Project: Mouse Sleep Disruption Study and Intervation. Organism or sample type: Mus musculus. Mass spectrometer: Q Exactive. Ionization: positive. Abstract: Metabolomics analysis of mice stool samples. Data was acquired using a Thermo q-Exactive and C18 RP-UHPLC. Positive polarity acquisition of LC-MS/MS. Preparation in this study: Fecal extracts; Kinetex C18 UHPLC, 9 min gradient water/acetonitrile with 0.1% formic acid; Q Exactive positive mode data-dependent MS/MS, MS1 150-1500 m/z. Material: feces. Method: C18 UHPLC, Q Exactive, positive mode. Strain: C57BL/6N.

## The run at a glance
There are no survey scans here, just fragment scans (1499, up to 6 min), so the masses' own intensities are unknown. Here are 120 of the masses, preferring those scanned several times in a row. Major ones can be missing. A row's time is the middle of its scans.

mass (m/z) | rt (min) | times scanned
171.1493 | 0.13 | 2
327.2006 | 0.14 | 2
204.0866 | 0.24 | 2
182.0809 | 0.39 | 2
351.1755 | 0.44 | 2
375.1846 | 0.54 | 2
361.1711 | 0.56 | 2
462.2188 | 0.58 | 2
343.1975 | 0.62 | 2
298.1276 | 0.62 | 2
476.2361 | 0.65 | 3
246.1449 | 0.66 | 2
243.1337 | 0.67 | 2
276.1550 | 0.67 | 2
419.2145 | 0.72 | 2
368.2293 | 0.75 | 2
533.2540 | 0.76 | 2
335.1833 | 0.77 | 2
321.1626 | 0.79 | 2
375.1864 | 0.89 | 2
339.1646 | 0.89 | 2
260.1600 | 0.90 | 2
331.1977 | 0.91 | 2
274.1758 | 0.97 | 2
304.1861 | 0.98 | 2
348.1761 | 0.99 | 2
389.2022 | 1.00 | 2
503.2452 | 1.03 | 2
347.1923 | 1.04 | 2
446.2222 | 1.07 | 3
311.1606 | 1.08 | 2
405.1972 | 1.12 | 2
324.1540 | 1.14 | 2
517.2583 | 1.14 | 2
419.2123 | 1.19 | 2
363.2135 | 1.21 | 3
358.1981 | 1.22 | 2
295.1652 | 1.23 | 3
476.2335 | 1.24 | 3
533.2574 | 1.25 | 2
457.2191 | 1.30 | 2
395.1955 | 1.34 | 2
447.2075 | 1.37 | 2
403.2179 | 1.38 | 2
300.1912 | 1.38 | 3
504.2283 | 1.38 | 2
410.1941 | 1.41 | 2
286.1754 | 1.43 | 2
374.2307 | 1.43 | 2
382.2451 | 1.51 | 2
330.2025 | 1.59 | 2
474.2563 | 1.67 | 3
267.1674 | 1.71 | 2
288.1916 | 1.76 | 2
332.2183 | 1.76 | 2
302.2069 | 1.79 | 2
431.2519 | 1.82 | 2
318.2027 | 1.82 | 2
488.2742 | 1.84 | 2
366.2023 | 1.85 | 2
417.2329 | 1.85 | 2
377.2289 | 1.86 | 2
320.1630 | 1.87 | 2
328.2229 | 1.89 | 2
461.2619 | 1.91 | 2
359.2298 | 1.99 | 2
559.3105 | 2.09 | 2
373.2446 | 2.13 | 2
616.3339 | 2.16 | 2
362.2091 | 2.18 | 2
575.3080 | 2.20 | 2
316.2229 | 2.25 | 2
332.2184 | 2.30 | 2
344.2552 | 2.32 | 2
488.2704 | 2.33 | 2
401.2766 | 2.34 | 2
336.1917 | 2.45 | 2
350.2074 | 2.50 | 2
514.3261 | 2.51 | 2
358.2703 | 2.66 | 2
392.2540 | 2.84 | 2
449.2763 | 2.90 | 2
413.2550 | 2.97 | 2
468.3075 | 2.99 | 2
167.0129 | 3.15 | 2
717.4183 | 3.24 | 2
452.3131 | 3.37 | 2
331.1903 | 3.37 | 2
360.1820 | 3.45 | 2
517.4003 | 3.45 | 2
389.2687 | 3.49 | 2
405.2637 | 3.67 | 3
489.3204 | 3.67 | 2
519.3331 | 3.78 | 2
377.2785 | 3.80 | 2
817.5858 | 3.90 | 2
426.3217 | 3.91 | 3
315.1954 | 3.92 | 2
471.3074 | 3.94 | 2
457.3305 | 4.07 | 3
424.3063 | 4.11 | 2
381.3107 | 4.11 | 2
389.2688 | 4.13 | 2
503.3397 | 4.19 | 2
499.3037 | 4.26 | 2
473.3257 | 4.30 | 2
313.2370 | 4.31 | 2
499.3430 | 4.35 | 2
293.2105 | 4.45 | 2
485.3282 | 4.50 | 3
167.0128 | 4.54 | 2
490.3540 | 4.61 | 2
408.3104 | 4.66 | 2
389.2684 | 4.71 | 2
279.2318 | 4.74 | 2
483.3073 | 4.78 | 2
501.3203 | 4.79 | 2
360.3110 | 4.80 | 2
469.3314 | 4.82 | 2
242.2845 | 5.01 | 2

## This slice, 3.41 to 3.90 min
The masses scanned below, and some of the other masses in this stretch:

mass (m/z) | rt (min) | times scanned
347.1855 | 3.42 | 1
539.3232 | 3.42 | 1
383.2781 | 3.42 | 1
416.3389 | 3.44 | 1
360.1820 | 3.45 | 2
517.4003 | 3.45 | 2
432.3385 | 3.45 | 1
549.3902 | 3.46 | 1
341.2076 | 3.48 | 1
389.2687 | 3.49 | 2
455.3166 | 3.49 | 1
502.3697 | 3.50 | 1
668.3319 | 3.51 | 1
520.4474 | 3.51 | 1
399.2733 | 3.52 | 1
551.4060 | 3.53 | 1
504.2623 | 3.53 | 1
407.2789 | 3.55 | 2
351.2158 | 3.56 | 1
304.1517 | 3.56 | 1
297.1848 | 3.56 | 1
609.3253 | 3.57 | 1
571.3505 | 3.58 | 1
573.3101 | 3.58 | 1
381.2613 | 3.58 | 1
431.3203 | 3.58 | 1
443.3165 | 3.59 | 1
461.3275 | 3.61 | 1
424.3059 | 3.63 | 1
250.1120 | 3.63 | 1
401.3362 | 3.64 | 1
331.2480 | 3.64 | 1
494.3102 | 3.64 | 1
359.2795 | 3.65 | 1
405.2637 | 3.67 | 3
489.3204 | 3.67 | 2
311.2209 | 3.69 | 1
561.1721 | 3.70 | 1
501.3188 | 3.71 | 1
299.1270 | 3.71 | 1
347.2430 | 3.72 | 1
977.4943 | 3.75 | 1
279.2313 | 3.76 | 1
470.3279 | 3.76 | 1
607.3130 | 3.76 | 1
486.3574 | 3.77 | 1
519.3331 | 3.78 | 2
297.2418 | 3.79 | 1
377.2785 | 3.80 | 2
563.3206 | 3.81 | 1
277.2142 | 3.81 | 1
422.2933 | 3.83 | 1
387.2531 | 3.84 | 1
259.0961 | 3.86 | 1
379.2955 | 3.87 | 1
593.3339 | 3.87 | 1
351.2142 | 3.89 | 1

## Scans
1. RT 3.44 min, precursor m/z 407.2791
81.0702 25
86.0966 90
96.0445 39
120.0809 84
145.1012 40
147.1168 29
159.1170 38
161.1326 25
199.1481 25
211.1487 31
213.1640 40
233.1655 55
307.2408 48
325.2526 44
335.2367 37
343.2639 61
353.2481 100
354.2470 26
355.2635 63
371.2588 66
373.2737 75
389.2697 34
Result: Precursor loses H2O to 389.2697, 2 H2O to 371.2588, 3 H2O to 353.2481, CH2O2 + H2O to 343.2639. Small ions: 161.1326 C12H17+, 159.1170 C12H15+, 147.1168 C11H15+, 145.1012 C11H13+, 86.0966 C5H12N+, 81.0702 C6H9+. Often a marker: 86.0966 (leucine or isoleucine immonium); isomers are possible. No formula scored well. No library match.

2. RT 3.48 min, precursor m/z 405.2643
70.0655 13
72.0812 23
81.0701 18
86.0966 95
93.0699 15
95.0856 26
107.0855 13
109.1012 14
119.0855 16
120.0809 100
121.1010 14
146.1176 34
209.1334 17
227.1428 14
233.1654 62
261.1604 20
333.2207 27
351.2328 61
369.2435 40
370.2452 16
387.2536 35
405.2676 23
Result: Precursor loses H2O to 387.2536, 2 H2O to 369.2435, 3 H2O to 351.2328. Small ions: 121.1010 C9H13+, 119.0855 C9H11+, 109.1012 C8H13+, 107.0855 C8H11+, 95.0856 C7H11+, 93.0699 C7H9+, 86.0966 C5H12N+, 81.0701 C6H9+, 72.0812 C4H10N+, 70.0655 C4H8N+. Often a marker: 86.0966 (leucine or isoleucine immonium); isomers are possible. No formula scored well. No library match.

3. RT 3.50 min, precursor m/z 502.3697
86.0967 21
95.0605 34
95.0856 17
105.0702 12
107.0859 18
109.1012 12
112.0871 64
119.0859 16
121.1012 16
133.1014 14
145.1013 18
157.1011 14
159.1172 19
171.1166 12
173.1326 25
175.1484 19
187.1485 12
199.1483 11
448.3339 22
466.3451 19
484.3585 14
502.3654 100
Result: Precursor loses H2O to 484.3585. Small ions: 173.1326 C13H17+, 171.1166 C13H15+, 159.1172 C12H15+, 157.1011 C12H13+, 145.1013 C11H13+, 133.1014 C10H13+, 121.1012 C9H13+, 119.0859 C9H11+, 109.1012 C8H13+, 107.0859 C8H11+, 105.0702 C8H9+, 95.0856 C7H11+, 95.0605 C5H7N2+, 86.0967 C5H12N+. Often a marker: 86.0967 (leucine or isoleucine immonium); isomers are possible. No formula scored well. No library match.

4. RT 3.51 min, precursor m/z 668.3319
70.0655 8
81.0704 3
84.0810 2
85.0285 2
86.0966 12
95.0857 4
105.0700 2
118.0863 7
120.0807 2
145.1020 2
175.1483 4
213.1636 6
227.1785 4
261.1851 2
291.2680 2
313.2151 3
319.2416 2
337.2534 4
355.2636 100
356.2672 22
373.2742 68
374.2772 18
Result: Ion C30H54NO13S+, likely [M+NH4]+ of C30H50O13S; structure open. Confidence 0.96. Class: Steroids and steroid derivatives.
Peak assignments:
373.2742 C24H37O3+
355.2636 C24H35O2+
337.2534 C24H33O+
227.1785 C17H23+
213.1636 C16H21+

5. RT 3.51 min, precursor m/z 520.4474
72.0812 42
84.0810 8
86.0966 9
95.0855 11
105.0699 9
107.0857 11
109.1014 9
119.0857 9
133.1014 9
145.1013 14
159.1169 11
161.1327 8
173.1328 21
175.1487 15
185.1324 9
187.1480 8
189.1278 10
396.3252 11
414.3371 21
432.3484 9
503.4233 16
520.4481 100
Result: Composition C31H58N3O3+; not identified further. Confidence 1.00. Class: Steroids and steroid derivatives.
Peak assignments:
520.4481 C31H58N3O3+ (precursor)
503.4233 C31H55N2O3+
432.3484 C27H46NO3+
189.1278 C13H17O+
187.1480 C14H19+
185.1324 C14H17+
175.1487 C13H19+
173.1328 C13H17+
161.1327 C12H17+
159.1169 C12H15+
145.1013 C11H13+
133.1014 C10H13+
119.0857 C9H11+
109.1014 C8H13+
107.0857 C8H11+
105.0699 C8H9+
95.0855 C7H11+
86.0966 C5H12N+
84.0810 C5H10N+
72.0812 C4H10N+

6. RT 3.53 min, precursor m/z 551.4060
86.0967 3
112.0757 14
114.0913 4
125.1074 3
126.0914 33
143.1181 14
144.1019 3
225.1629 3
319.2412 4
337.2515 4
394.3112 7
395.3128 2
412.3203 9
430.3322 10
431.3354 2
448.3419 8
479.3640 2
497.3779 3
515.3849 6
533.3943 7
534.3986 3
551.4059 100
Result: Ion C31H55N2O6+, likely [M+H]+ of C31H54N2O6; structure open. Confidence 0.95. Class: Steroids and steroid derivatives.
Peak assignments:
551.4059 C31H55N2O6+ (precursor)
533.3943 C31H53N2O5+
515.3849 C31H51N2O4+
479.3640 C31H47N2O2+
448.3419 C27H46NO4+
430.3322 C27H44NO3+
225.1629 C17H21+
144.1019 C7H14NO2+
143.1181 C7H15N2O+
126.0914 C7H12NO+
125.1074 C7H13N2+
114.0913 C6H12NO+
112.0757 C6H10NO+
86.0967 C5H12N+
Structure candidates for C31H54N2O6 [M+H]+, most likely first:
15% CC(CCC(=O)NCCCNCCCC(=O)O)C1CCC2C3C(O)CC4CC(O)CCC4(C)C3CC(O)C12C (in silico)
85% none of these

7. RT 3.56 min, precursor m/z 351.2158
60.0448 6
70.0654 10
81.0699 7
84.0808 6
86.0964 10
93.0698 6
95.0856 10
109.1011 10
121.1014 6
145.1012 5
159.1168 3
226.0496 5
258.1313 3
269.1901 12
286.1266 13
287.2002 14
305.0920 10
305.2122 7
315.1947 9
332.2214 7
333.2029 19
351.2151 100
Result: Precursor loses 2 H2O to 315.1947, CH2O2 + H2O to 287.2002. Small ions: 159.1168 C12H15+, 145.1012 C11H13+, 121.1014 C9H13+, 109.1011 C8H13+, 95.0856 C7H11+, 93.0698 C7H9+, 86.0964 C5H12N+, 84.0808 C5H10N+, 81.0699 C6H9+, 70.0654 C4H8N+, 60.0448 C2H6NO+. Often a marker: 86.0964 (leucine or isoleucine immonium), 84.0808 (lysine or pipecolate immonium), 70.0654 (proline immonium); isomers are possible. No formula scored well. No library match.

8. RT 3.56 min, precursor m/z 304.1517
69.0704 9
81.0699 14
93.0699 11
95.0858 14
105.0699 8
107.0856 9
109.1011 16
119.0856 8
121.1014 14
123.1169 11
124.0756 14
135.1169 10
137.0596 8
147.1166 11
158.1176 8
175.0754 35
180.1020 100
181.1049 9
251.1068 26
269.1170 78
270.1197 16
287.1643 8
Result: Small ions: 147.1166 C11H15+, 135.1169 C10H15+, 123.1169 C9H15+, 121.1014 C9H13+, 119.0856 C9H11+, 109.1011 C8H13+, 107.0856 C8H11+, 105.0699 C8H9+, 95.0858 C7H11+, 93.0699 C7H9+, 81.0699 C6H9+, 69.0704 C5H9+. No formula scored well. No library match.

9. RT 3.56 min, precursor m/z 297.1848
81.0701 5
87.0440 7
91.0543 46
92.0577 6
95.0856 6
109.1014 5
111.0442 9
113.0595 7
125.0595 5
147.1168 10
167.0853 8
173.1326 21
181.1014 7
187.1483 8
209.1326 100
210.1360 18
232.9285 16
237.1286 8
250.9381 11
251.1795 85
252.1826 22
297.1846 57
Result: Ion C20H25O2+, likely [M+H]+ of C20H24O2; structure open. Confidence 0.90.
Peak assignments:
297.1846 C20H25O2+ (precursor)
251.1795 C19H23+
237.1286 C17H17O+
209.1326 C16H17+
187.1483 C14H19+
181.1014 C14H13+
173.1326 C13H17+
167.0853 C13H11+
147.1168 C11H15+
125.0595 C7H9O2+
113.0595 C6H9O2+
111.0442 C6H7O2+
109.1014 C8H13+
95.0856 C7H11+
91.0543 C7H7+
87.0440 C4H7O2+
81.0701 C6H9+
Structure candidates for C20H24O2 [M+H]+, most likely first:
44% CC(C)c1ccc2c(c1)CCC1C3=C(CCC21C)C(=O)OC3
56% none of these

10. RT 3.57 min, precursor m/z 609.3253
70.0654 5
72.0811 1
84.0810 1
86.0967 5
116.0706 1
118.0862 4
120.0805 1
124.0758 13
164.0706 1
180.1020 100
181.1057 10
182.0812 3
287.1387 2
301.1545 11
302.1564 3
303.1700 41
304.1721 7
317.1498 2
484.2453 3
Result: Tentative composition C33H45N4O7+. Confidence 0.52.
Peak assignments:
303.1700 C17H23N2O3+
301.1545 C17H21N2O3+
180.1020 C10H14NO2+
124.0758 C7H10NO+
118.0862 C5H12NO2+
86.0967 C5H12N+
70.0654 C4H8N+

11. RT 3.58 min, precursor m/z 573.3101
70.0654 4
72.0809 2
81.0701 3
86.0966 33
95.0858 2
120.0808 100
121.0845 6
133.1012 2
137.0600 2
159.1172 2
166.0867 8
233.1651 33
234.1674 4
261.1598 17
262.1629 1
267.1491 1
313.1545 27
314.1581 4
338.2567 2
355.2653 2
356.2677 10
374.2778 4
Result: Ion C33H41N4O5+, likely [M+H]+ of C33H40N4O5; structure open. Confidence 0.94. Class: Polypeptides.
Peak assignments:
313.1545 C18H21N2O3+
261.1598 C15H21N2O2+
233.1651 C14H21N2O+
166.0867 C9H12NO2+
86.0966 C5H12N+
70.0654 C4H8N+
Structure candidates for C33H40N4O5 [M+H]+, most likely first:
6% CCC(C)C(NC(=O)C(N)Cc1ccccc1)C(=O)NC(Cc1ccccc1)C(=O)NC(Cc1ccccc1)C(=O)O (in silico)
5% CC(C)CC(N)C(=O)NC(Cc1ccccc1)C(=O)NC(Cc1ccccc1)C(=O)NC(Cc1ccccc1)C(=O)O (in silico)
89% none of these

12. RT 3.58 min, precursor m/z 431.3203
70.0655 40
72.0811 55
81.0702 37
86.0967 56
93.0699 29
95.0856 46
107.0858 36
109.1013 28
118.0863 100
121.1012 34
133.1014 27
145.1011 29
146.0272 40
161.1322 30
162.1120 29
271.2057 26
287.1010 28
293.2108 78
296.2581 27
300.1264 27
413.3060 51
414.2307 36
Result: Small ions: 161.1322 C12H17+, 145.1011 C11H13+, 133.1014 C10H13+, 121.1012 C9H13+, 118.0863 C5H12NO2+, 109.1013 C8H13+, 107.0858 C8H11+, 95.0856 C7H11+, 93.0699 C7H9+, 86.0967 C5H12N+, 81.0702 C6H9+, 72.0811 C4H10N+, 70.0655 C4H8N+. Often a marker: 86.0967 (leucine or isoleucine immonium), 70.0655 (proline immonium); isomers are possible. No formula scored well. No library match.

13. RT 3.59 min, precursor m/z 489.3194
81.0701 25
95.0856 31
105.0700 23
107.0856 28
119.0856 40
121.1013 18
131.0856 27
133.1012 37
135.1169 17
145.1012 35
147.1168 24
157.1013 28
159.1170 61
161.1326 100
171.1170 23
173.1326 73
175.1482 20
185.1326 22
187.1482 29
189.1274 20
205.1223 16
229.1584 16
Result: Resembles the [M+H]+ spectrum of 11-Anhydro-16-oxoalisol A (CC(CC(O)C(O)C(C)(C)O)C1=C2C=CC3C4(C)CCC(=O)C(C)(C)C4CCC3(C)C2(C)CC1=O, m/z 487.3418); the precursor differs by +O -CH2. That gives C29H44O6 ([M+H]+). The link is tentative.
Peak assignments:
229.1584 C16H21O+
205.1223 C13H17O2+
189.1274 C13H17O+
187.1482 C14H19+
185.1326 C14H17+
173.1326 C13H17+
171.1170 C13H15+
161.1326 C12H17+
159.1170 C12H15+
157.1013 C12H13+
147.1168 C11H15+
145.1012 C11H13+
135.1169 C10H15+
133.1012 C10H13+
131.0856 C10H11+
121.1013 C9H13+
119.0856 C9H11+
107.0856 C8H11+
105.0700 C8H9+
95.0856 C7H11+
81.0701 C6H9+

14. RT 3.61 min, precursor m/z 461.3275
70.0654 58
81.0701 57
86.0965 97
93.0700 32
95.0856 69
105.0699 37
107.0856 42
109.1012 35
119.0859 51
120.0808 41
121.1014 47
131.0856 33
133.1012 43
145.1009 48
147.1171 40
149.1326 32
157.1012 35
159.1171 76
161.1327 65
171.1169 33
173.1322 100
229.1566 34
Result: Small ions: 173.1322 C13H17+, 171.1169 C13H15+, 161.1327 C12H17+, 159.1171 C12H15+, 157.1012 C12H13+, 149.1326 C11H17+, 147.1171 C11H15+, 145.1009 C11H13+, 133.1012 C10H13+, 131.0856 C10H11+, 121.1014 C9H13+, 119.0859 C9H11+, 109.1012 C8H13+, 107.0856 C8H11+, 105.0699 C8H9+, 95.0856 C7H11+, 93.0700 C7H9+, 86.0965 C5H12N+, 81.0701 C6H9+, 70.0654 C4H8N+. Often a marker: 86.0965 (leucine or isoleucine immonium), 70.0654 (proline immonium); isomers are possible. Formula candidates: C29H41N4O+ 0.49. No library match.

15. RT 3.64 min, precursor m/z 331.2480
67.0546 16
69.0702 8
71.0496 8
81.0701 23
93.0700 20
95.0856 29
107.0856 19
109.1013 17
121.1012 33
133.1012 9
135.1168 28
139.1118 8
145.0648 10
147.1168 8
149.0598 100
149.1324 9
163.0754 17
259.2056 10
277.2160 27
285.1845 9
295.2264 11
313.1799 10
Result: Ion C18H35O5+, likely [M+H]+ of C18H34O5; structure open. Confidence 0.97.
Peak assignments:
295.2264 C18H31O3+
277.2160 C18H29O2+
259.2056 C18H27O+
163.0754 C10H11O2+
149.1324 C11H17+
149.0598 C9H9O2+
147.1168 C11H15+
145.0648 C10H9O+
139.1118 C9H15O+
135.1168 C10H15+
133.1012 C10H13+
121.1012 C9H13+
109.1013 C8H13+
107.0856 C8H11+
95.0856 C7H11+
93.0700 C7H9+
81.0701 C6H9+
71.0496 C4H7O+
69.0702 C5H9+
67.0546 C5H7+

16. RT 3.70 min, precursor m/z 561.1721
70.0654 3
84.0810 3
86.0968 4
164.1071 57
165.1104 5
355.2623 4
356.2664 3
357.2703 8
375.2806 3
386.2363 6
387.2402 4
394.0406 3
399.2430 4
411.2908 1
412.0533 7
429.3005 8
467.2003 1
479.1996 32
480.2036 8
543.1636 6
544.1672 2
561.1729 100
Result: Composition C27H33N2O7S2+; not identified further. Confidence 0.95. Class: Benzene and substituted derivatives.
Peak assignments:
561.1729 C27H33N2O7S2+ (precursor)
543.1636 C27H31N2O6S2+
479.1996 C27H31N2O4S+
412.0533 C17H18NO7S2+
394.0406 C17H16NO6S2+
164.1071 C10H14NO+
86.0968 C5H12N+
84.0810 C5H10N+
70.0654 C4H8N+
Structure candidates for C27H33N2O7S2 [M]+, most likely first:
23% patent blue V, CCN(CC)c1ccc(C(=C2C=CC(=[N+](CC)CC)C=C2)c2cc(O)c(S(=O)(=O)O)cc2S(=O)(=O)O)cc1
77% none of these

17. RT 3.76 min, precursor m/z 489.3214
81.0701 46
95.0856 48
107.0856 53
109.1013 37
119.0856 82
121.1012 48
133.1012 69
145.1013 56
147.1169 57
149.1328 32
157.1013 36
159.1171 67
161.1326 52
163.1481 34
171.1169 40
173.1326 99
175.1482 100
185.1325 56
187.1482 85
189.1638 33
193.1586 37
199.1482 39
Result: Small ions: 173.1326 C13H17+, 171.1169 C13H15+, 163.1481 C12H19+, 161.1326 C12H17+, 159.1171 C12H15+, 157.1013 C12H13+, 149.1328 C11H17+, 147.1169 C11H15+, 145.1013 C11H13+, 133.1012 C10H13+, 121.1012 C9H13+, 119.0856 C9H11+, 109.1013 C8H13+, 107.0856 C8H11+, 95.0856 C7H11+, 81.0701 C6H9+. No formula scored well. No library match.

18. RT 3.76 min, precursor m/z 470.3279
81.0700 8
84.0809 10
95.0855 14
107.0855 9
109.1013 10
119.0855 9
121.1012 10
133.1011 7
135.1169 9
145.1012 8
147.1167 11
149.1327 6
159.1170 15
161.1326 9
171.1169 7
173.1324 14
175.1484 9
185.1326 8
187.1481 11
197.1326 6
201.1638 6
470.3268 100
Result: Composition C29H44NO4+; not identified further. Confidence 0.99.
Peak assignments:
470.3268 C29H44NO4+ (precursor)
201.1638 C15H21+
197.1326 C15H17+
187.1481 C14H19+
185.1326 C14H17+
175.1484 C13H19+
173.1324 C13H17+
171.1169 C13H15+
161.1326 C12H17+
159.1170 C12H15+
149.1327 C11H17+
147.1167 C11H15+
145.1012 C11H13+
135.1169 C10H15+
133.1011 C10H13+
121.1012 C9H13+
119.0855 C9H11+
109.1013 C8H13+
107.0855 C8H11+
95.0855 C7H11+
84.0809 C5H10N+
81.0700 C6H9+

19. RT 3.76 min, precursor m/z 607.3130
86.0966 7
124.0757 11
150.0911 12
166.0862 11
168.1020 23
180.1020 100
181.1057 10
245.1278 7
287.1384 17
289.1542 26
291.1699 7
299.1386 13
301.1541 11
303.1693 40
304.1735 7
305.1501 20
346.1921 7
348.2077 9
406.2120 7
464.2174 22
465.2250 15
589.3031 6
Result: Ion C33H43N4O7+, likely [M+H]+ of C33H42N4O7; structure open. Confidence 0.92. Class: Tetrapyrroles and derivatives.
Peak assignments:
589.3031 C33H41N4O6+
464.2174 C26H30N3O5+
406.2120 C24H28N3O3+
348.2077 C22H26N3O+
346.1921 C22H24N3O+
305.1501 C16H21N2O4+
303.1693 C17H23N2O3+
301.1541 C17H21N2O3+
299.1386 C17H19N2O3+
291.1699 C16H23N2O3+
289.1542 C16H21N2O3+
287.1384 C16H19N2O3+
245.1278 C14H17N2O2+
180.1020 C10H14NO2+
168.1020 C9H14NO2+
166.0862 C9H12NO2+
150.0911 C9H12NO+
124.0757 C7H10NO+
86.0966 C5H12N+

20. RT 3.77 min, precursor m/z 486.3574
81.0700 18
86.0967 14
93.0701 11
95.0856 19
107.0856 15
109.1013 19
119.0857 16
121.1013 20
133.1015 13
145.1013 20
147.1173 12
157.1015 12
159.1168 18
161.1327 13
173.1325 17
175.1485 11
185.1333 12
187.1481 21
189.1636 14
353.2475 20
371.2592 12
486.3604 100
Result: Composition C30H48NO4+; not identified further. Confidence 0.99. Class: Prenol lipids.
Peak assignments:
486.3604 C30H48NO4+ (precursor)
371.2592 C24H35O3+
353.2475 C24H33O2+
189.1636 C14H21+
187.1481 C14H19+
185.1333 C14H17+
175.1485 C13H19+
173.1325 C13H17+
161.1327 C12H17+
159.1168 C12H15+
157.1015 C12H13+
147.1173 C11H15+
145.1013 C11H13+
133.1015 C10H13+
121.1013 C9H13+
119.0857 C9H11+
109.1013 C8H13+
107.0856 C8H11+
95.0856 C7H11+
93.0701 C7H9+
81.0700 C6H9+

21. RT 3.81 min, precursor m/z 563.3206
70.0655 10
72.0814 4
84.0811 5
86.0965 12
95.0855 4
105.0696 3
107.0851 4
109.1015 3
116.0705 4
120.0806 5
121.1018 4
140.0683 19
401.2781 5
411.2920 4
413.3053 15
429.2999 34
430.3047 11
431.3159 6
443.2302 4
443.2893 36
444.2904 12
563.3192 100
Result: Small ions: 121.1018 C9H13+, 116.0705 C5H10NO2+, 109.1015 C8H13+, 107.0851 C8H11+, 105.0696 C8H9+, 95.0855 C7H11+, 86.0965 C5H12N+, 84.0811 C5H10N+, 72.0814 C4H10N+, 70.0655 C4H8N+. Often a marker: 86.0965 (leucine or isoleucine immonium), 70.0655 (proline immonium); isomers are possible. No formula scored well. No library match.

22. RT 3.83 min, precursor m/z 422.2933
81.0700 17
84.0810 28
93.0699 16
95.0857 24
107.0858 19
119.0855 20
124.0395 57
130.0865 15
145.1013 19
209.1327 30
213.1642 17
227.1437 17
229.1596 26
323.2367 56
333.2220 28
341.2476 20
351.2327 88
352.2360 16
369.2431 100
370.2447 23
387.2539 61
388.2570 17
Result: Composition C24H40NO5+; not identified further. Confidence 1.00. Class: Steroids and steroid derivatives.
Peak assignments:
387.2539 C24H35O4+
369.2431 C24H33O3+
351.2327 C24H31O2+
341.2476 C23H33O2+
333.2220 C24H29O+
323.2367 C23H31O+
229.1596 C16H21O+
227.1437 C16H19O+
213.1642 C16H21+
209.1327 C16H17+
145.1013 C11H13+
119.0855 C9H11+
107.0858 C8H11+
95.0857 C7H11+
93.0699 C7H9+
81.0700 C6H9+

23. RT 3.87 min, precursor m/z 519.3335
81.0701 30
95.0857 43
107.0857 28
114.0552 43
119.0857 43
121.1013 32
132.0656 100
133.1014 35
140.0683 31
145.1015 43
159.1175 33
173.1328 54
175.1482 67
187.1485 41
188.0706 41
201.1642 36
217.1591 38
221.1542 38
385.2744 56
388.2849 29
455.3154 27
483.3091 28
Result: Small ions: 173.1328 C13H17+, 159.1175 C12H15+, 145.1015 C11H13+, 133.1014 C10H13+, 132.0656 C5H10NO3+, 121.1013 C9H13+, 119.0857 C9H11+, 114.0552 C5H8NO2+, 107.0857 C8H11+, 95.0857 C7H11+, 81.0701 C6H9+. No formula scored well. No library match.

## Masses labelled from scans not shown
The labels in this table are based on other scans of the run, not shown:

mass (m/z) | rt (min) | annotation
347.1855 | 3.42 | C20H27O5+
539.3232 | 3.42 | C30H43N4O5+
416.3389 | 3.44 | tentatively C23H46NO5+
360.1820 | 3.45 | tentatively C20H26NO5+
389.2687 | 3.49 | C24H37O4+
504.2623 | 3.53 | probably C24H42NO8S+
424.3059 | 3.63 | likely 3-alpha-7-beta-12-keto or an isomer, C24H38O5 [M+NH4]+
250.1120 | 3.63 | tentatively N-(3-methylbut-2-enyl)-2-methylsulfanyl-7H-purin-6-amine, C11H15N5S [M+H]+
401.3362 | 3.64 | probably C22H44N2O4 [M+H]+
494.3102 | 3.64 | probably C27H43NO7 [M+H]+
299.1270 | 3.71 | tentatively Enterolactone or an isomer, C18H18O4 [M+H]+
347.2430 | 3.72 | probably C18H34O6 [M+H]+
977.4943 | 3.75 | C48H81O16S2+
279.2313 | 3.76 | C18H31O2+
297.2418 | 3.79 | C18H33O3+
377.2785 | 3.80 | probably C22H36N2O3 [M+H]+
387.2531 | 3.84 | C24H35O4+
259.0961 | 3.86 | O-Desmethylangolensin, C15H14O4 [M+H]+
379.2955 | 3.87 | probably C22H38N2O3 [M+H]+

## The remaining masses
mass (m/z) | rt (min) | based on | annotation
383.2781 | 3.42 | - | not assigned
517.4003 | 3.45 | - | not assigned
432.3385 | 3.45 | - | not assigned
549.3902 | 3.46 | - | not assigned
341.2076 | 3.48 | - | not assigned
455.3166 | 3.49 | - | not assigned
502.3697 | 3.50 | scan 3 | not assigned
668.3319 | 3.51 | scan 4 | probably C30H50O13S [M+NH4]+
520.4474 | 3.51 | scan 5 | C31H58N3O3+
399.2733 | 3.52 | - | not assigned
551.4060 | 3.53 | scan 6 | probably C31H54N2O6 [M+H]+
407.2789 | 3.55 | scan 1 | not assigned
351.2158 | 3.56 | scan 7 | not assigned
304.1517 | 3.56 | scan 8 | not assigned
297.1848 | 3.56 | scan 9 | probably C20H24O2 [M+H]+
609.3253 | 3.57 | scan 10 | tentatively C33H45N4O7+
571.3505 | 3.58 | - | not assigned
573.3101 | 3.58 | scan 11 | probably C33H40N4O5 [M+H]+
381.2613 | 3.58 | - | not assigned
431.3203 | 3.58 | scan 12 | not assigned
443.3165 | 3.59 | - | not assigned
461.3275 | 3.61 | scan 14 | not assigned
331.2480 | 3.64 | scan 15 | probably C18H34O5 [M+H]+
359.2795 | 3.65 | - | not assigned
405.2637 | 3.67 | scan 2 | not assigned
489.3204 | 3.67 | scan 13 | probably C29H44O6 [M+H]+
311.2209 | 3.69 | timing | probably [M+H-2H2O]+ of the molecule that gives 347.2430 (C18H34O6)
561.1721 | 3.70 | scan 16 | C27H33N2O7S2+
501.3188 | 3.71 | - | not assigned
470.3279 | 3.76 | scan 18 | C29H44NO4+
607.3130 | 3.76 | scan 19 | probably C33H42N4O7 [M+H]+
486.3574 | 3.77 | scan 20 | C30H48NO4+
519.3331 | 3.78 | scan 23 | not assigned
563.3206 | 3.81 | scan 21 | not assigned
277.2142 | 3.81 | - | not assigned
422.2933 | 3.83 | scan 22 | C24H40NO5+
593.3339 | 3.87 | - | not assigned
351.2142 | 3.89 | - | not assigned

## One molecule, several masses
- At 3.72 min, 2 masses probably come from one molecule, C18H34O6: 347.2430 [M+H]+ and 311.2209 [M+H-2H2O]+.